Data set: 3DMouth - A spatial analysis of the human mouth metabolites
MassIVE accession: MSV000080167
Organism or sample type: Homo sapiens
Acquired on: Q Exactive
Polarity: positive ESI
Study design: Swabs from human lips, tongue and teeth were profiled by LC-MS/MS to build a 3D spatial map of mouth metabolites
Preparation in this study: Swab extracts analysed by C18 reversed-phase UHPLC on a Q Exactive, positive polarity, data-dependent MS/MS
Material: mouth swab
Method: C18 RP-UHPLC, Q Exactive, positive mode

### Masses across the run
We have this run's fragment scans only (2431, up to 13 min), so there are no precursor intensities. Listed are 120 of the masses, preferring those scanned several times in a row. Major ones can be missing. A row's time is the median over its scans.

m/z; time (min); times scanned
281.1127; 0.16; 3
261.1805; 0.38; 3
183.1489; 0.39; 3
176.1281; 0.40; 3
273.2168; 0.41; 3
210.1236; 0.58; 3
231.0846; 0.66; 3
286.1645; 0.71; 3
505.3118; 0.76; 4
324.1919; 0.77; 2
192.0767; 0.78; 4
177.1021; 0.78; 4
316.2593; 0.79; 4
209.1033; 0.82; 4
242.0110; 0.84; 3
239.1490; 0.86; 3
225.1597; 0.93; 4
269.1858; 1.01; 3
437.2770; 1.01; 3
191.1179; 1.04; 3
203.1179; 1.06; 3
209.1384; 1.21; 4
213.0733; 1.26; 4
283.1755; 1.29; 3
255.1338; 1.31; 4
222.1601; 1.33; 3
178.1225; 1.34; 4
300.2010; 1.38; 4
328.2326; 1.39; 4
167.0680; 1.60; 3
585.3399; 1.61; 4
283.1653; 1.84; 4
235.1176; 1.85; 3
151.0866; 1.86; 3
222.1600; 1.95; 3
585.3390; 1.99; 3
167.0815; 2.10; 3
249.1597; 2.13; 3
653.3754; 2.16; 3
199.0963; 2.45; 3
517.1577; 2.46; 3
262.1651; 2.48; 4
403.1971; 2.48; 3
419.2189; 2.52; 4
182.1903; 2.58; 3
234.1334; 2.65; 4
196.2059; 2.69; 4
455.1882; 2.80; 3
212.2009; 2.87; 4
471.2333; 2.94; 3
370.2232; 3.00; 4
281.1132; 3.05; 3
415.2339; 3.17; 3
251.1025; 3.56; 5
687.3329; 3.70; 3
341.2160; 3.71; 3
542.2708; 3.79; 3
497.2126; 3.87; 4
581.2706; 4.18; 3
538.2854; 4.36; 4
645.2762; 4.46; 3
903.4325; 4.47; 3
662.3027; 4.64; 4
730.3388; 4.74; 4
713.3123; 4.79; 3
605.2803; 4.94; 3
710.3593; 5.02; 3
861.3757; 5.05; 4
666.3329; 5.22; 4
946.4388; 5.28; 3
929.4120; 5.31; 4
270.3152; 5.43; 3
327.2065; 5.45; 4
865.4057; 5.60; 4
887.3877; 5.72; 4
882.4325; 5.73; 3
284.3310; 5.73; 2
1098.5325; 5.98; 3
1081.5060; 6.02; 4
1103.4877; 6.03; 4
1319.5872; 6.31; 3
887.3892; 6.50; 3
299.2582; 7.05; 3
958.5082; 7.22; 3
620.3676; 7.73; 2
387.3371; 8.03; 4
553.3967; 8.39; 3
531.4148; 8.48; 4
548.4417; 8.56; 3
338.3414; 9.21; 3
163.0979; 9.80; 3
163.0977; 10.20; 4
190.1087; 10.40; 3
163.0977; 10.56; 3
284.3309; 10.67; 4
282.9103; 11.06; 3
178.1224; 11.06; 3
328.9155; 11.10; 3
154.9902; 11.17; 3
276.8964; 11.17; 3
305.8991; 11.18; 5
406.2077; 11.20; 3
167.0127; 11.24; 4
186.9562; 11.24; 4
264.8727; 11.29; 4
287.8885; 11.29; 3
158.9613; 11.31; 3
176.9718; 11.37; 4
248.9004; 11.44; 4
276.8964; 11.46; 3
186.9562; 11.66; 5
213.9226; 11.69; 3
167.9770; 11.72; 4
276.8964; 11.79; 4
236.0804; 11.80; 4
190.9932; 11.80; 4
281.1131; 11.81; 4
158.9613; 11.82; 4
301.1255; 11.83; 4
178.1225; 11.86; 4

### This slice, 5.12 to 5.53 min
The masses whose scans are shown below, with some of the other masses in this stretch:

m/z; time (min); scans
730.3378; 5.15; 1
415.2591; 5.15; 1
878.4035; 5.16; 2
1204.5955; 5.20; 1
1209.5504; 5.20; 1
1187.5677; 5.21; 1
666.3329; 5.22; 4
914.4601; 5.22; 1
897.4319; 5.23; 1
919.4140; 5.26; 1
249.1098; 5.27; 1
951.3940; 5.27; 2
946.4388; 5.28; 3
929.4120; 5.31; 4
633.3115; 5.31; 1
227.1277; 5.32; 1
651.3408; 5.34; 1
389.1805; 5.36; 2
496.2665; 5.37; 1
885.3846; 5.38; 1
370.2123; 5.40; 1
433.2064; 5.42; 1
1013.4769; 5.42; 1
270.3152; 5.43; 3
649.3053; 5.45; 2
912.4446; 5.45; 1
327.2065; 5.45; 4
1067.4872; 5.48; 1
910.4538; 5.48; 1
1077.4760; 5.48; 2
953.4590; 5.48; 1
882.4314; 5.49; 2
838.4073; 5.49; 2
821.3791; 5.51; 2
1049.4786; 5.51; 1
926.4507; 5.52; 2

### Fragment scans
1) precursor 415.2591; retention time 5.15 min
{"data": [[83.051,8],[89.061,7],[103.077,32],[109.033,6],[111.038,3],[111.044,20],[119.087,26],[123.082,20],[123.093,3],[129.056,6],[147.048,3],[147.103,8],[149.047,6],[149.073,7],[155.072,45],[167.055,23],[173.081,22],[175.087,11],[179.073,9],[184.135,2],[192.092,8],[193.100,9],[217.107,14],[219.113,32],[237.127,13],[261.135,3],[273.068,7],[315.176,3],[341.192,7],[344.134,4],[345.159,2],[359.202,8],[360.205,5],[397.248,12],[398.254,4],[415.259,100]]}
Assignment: Losses from the precursor: H2O to 397.248. Fragments with one fitting formula: 123.093 C7H11N2+, 89.061 C4H9O2+, 83.051 C5H7O+.

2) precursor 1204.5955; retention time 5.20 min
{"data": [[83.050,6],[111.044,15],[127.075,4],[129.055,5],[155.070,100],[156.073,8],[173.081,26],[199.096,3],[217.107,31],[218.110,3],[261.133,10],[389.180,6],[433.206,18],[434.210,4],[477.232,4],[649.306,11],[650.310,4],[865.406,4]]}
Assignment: Ion C54H94NO28+, likely [M+NH4]+ of C54H90O28; structure open. Confidence 0.77.
Peak assignments: 83.050: C5H7O+; 111.044: C6H7O2+; 127.075: C7H11O2+; 129.055: C6H9O3+; 173.081: C8H13O4+; 217.107: C10H17O5+; 261.133: C12H21O6+; 389.180: C18H29O9+; 433.206: C20H33O10+

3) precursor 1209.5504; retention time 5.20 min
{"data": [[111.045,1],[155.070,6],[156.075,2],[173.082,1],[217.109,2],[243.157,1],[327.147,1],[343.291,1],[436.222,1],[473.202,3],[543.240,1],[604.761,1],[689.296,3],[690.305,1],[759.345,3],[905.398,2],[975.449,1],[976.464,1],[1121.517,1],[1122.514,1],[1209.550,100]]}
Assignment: Appears at about the same time as scan 2, and the two masses fit one molecule, C54H90O28, as [M+NH4]+ there and [M+Na]+ here. The ion is then C54H90NaO28+.
Peak assignments: 111.045: C6H7O2+; 173.082: C8H13O4+; 217.109: C10H17O5+; 243.157: C11H24NaO4+; 690.305: C30H51NaO16+•; 1209.550: C54H90NaO28+ precursor

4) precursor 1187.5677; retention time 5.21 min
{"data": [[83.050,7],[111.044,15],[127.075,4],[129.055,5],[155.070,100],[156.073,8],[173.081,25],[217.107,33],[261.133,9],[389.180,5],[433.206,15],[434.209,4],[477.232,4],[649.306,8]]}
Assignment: Appears at about the same time as scan 2, and the two masses fit one molecule, C54H90O28, as [M+NH4]+ there and [M+H]+ here. That would make the ion C54H91O28+.
Peak assignments: 83.050: C5H7O+; 111.044: C6H7O2+; 127.075: C7H11O2+; 129.055: C6H9O3+; 173.081: C8H13O4+; 217.107: C10H17O5+; 261.133: C12H21O6+; 389.180: C18H29O9+; 433.206: C20H33O10+

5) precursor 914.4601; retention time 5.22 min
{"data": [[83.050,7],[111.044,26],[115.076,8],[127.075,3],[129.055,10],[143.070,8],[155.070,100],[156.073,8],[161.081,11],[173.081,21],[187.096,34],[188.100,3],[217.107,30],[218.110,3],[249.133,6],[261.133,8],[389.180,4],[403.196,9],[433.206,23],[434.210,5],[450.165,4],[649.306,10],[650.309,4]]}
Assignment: Ion C41H72NO21+, likely [M+NH4]+ of C41H68O21; structure open. Confidence 0.90.
Peak assignments: 83.050: C5H7O+; 111.044: C6H7O2+; 115.076: C6H11O2+; 129.055: C6H9O3+; 143.070: C7H11O3+; 161.081: C7H13O4+; 173.081: C8H13O4+; 187.096: C9H15O4+; 217.107: C10H17O5+; 249.133: C11H21O6+; 261.133: C12H21O6+; 389.180: C18H29O9+; 403.196: C19H31O9+; 433.206: C20H33O10+; 450.165: C18H28NO12+; 649.306: C30H49O15+

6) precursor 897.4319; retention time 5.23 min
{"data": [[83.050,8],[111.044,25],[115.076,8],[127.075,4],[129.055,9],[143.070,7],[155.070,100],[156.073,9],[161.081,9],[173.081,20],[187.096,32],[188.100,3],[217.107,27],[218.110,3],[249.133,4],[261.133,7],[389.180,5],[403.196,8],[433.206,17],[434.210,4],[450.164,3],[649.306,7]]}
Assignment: Appears at about the same time as scan 5, and together they fit one molecule, C41H68O21, as [M+NH4]+ there and [M+H]+ here. So this ion is probably C41H69O21+.
Peak assignments: 83.050: C5H7O+; 111.044: C6H7O2+; 115.076: C6H11O2+; 129.055: C6H9O3+; 143.070: C7H11O3+; 161.081: C7H13O4+; 173.081: C8H13O4+; 187.096: C9H15O4+; 217.107: C10H17O5+; 249.133: C11H21O6+; 261.133: C12H21O6+; 389.180: C18H29O9+; 403.196: C19H31O9+; 433.206: C20H33O10+; 649.306: C30H49O15+

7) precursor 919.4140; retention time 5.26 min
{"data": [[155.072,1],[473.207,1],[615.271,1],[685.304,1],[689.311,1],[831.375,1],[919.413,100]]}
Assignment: Elutes with scan 5, and together they fit one molecule, C41H68O21, as [M+NH4]+ there and [M+Na]+ here. The ion is then C41H68NaO21+.
Peak assignments: 689.311: C25H53O21+; 919.413: C41H68NaO21+ precursor

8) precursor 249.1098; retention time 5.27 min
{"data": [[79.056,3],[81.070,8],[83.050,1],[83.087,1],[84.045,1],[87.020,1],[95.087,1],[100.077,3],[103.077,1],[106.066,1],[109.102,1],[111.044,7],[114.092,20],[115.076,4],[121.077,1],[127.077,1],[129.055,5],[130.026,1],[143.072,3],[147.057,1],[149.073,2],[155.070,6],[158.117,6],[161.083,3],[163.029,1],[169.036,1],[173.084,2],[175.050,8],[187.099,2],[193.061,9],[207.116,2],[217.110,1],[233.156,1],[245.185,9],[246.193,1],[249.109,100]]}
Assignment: Ion formula probably C12H18NaO4+. This scan alone may not settle the call.

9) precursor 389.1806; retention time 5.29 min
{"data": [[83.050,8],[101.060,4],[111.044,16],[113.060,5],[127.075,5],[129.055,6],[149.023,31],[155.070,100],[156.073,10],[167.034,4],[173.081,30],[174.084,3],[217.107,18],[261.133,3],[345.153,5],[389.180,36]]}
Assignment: [M+H]+ of C18H28O9; best candidate, uncertain: 1,4,7,14,17-pentaoxacyclotricosane-8,13,18,23-tetrone, O=C1CCCCC(=O)OCCOC(=O)CCCCC(=O)OCCOCCO1. Confidence 0.65.
Peak assignments: 83.050: C5H7O+; 111.044: C6H7O2+; 113.060: C6H9O2+; 127.075: C7H11O2+; 129.055: C6H9O3+; 149.023: C8H5O3+; 173.081: C8H13O4+; 217.107: C10H17O5+; 345.153: C16H25O8+; 389.180: C18H29O9+ precursor
Possible structures for C18H28O9 [M+H]+ (probability): 1,4,7,14,17-pentaoxacyclotricosane-8,13,18,23-tetrone, O=C1CCCCC(=O)OCCOC(=O)CCCCC(=O)OCCOCCO1 (65%); none of these (35%)

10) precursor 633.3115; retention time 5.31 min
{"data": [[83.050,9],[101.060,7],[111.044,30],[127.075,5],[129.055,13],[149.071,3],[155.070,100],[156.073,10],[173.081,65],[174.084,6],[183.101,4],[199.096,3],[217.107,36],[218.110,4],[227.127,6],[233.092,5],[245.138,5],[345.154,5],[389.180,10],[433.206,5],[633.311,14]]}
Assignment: Ion formula probably C30H49O14+. Confidence 0.69.
Peak assignments: 83.050: C5H7O+; 101.060: C5H9O2+; 111.044: C6H7O2+; 127.075: C7H11O2+; 129.055: C6H9O3+; 173.081: C8H13O4+; 217.107: C10H17O5+; 227.127: C12H19O4+; 245.138: C12H21O5+; 345.154: C16H25O8+; 389.180: C18H29O9+; 433.206: C20H33O10+; 633.311: C30H49O14+ precursor

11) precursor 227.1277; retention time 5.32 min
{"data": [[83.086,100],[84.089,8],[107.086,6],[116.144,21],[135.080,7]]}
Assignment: [M+H]+ of C12H18O4; best candidate, uncertain: 1,6-Bis(acryloyloxy)hexane, C=CC(=O)OCCCCCCOC(=O)C=C. Confidence 0.61.
Peak assignments: 83.086: C6H11+; 107.086: C8H11+; 135.080: C9H11O+
Possible structures for C12H18O4 [M+H]+ (probability): 1,6-Bis(acryloyloxy)hexane, C=CC(=O)OCCCCCCOC(=O)C=C (61%); none of these (39%)

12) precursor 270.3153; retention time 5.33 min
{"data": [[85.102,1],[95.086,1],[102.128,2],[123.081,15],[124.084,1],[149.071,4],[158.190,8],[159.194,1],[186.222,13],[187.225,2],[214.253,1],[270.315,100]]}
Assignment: Ion formula C18H40N+; adduct and structure open. Confidence 0.96. Class: Organonitrogen compounds.
Peak assignments: 85.102: C6H13+; 102.128: C6H16N+; 158.190: C10H24N+; 186.222: C12H28N+; 214.253: C14H32N+; 270.315: C18H40N+ precursor

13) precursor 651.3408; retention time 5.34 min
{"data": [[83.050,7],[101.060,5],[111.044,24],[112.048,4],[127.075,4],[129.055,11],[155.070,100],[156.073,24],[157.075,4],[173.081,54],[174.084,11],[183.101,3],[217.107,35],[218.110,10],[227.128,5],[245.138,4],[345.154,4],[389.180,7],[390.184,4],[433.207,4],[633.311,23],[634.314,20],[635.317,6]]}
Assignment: Ion C30H52NO14+, likely [M+NH4]+ of C30H48O14; structure open. The selected precursor is its M+1 isotope peak. Confidence 0.76.

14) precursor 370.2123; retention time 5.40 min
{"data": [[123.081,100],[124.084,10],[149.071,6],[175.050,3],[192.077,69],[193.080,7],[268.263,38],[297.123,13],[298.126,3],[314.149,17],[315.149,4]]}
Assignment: Ion C21H28N3O3+, likely [M+H]+ of C21H27N3O3; structure open. Confidence 0.87.
Peak assignments: 123.081: C8H11O+; 149.071: C8H9N2O+; 192.077: C9H10N3O2+; 297.123: C17H17N2O3+; 314.149: C17H20N3O3+

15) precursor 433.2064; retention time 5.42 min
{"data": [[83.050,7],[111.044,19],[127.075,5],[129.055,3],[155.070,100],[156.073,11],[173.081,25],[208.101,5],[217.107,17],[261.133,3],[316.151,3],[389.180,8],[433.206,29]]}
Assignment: [M+H]+ of C20H32O10; best candidate, uncertain: 1,4,7,14,17,20-hexaoxacyclohexacosane-8,13,21,26-tetrone, O=C1CCCCC(=O)OCCOCCOC(=O)CCCCC(=O)OCCOCCO1. Confidence 0.67. Class: Carboxylic acids and derivatives.
Peak assignments: 83.050: C5H7O+; 111.044: C6H7O2+; 127.075: C7H11O2+; 173.081: C8H13O4+; 217.107: C10H17O5+; 389.180: C18H29O9+; 433.206: C20H33O10+ precursor
Possible structures for C20H32O10 [M+H]+ (probability): 1,4,7,14,17,20-hexaoxacyclohexacosane-8,13,21,26-tetrone, O=C1CCCCC(=O)OCCOCCOC(=O)CCCCC(=O)OCCOCCO1 (67%); none of these (33%)

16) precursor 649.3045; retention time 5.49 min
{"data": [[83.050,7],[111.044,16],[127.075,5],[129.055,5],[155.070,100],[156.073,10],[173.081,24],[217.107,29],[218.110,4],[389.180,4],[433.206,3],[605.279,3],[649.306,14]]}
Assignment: Ion formula probably C30H49O15+. Confidence 0.66.
Peak assignments: 83.050: C5H7O+; 111.044: C6H7O2+; 127.075: C7H11O2+; 129.055: C6H9O3+; 173.081: C8H13O4+; 217.107: C10H17O5+; 649.306: C30H49O15+ precursor
Possible structures for C30H48O15 [M+H]+ (probability): O=C1CCCCC(=O)OCCOCCOC(=O)CCCCC(=O)OCCOCCOC(=O)CCCCC(=O)OCCOCCO1 (in silico) (22%); none of these (78%)

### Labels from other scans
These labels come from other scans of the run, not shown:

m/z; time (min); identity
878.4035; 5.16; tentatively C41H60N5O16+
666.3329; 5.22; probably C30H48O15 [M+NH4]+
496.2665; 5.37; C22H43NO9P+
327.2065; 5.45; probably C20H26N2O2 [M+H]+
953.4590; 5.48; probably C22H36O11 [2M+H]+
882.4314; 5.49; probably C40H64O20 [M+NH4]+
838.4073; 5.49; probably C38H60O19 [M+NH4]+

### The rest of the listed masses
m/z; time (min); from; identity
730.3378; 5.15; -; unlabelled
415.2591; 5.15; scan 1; unlabelled
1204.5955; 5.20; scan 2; probably C54H90O28 [M+NH4]+
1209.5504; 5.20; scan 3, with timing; probably [M+Na]+ of the molecule that gives 1204.5955 (C54H90O28)
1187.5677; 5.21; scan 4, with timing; probably [M+H]+ of the molecule that gives 1204.5955 (C54H90O28)
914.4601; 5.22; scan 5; probably C41H68O21 [M+NH4]+
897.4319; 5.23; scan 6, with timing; probably [M+H]+ of the molecule that gives 914.4601 (C41H68O21)
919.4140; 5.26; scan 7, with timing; probably [M+Na]+ of the molecule that gives 914.4601 (C41H68O21)
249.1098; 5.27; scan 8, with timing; probably [M+Na]+ of the molecule that gives 227.1277 (tentatively 1,6-Bis(acryloyloxy)hexane), usually a lab contaminant
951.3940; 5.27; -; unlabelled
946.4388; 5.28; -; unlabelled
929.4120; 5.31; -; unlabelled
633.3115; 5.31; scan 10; tentatively C30H49O14+
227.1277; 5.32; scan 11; tentatively 1,6-Bis(acryloyloxy)hexane, C12H18O4 [M+H]+, usually a lab contaminant
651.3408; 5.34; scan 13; perhaps an isotope peak of C30H52NO14+
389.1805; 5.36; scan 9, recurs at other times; tentatively 1,4,7,14,17-pentaoxacyclotricosane-8,13,18,23-tetrone, C18H28O9 [M+H]+, usually a lab contaminant (perhaps background, or a peak's tail)
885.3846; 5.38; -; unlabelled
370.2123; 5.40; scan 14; probably C21H27N3O3 [M+H]+
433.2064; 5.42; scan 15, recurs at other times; tentatively 1,4,7,14,17,20-hexaoxacyclohexacosane-8,13,21,26-tetrone, C20H32O10 [M+H]+, usually a lab contaminant (perhaps background, or a peak's tail)
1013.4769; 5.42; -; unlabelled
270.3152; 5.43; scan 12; C18H40N+
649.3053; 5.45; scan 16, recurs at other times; tentatively C30H49O15+ (perhaps background, or a peak's tail)
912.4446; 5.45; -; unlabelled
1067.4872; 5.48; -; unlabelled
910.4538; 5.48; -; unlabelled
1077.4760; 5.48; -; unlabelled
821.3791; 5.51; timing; probably [M+H]+ of the molecule that gives 838.4073 (C38H60O19)
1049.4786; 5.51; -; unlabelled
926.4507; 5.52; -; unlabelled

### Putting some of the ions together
- At 5.20 min, 3 masses probably come from one molecule, C54H90O28: 1204.5955 [M+NH4]+, 1187.5677 [M+H]+ and 1209.5504 [M+Na]+.
- At 5.22 min, 3 masses probably come from one molecule, C41H68O21: 914.4601 [M+NH4]+, 897.4319 [M+H]+ and 919.4140 [M+Na]+.
- At 5.32 min, 2 masses probably come from one molecule, tentatively 1,6-Bis(acryloyloxy)hexane (C12H18O4), usually a lab contaminant: 227.1277 [M+H]+ and 249.1098 [M+Na]+.
- At 5.49 min, 2 masses probably come from one molecule, C38H60O19: 838.4073 [M+NH4]+ and 821.3791 [M+H]+.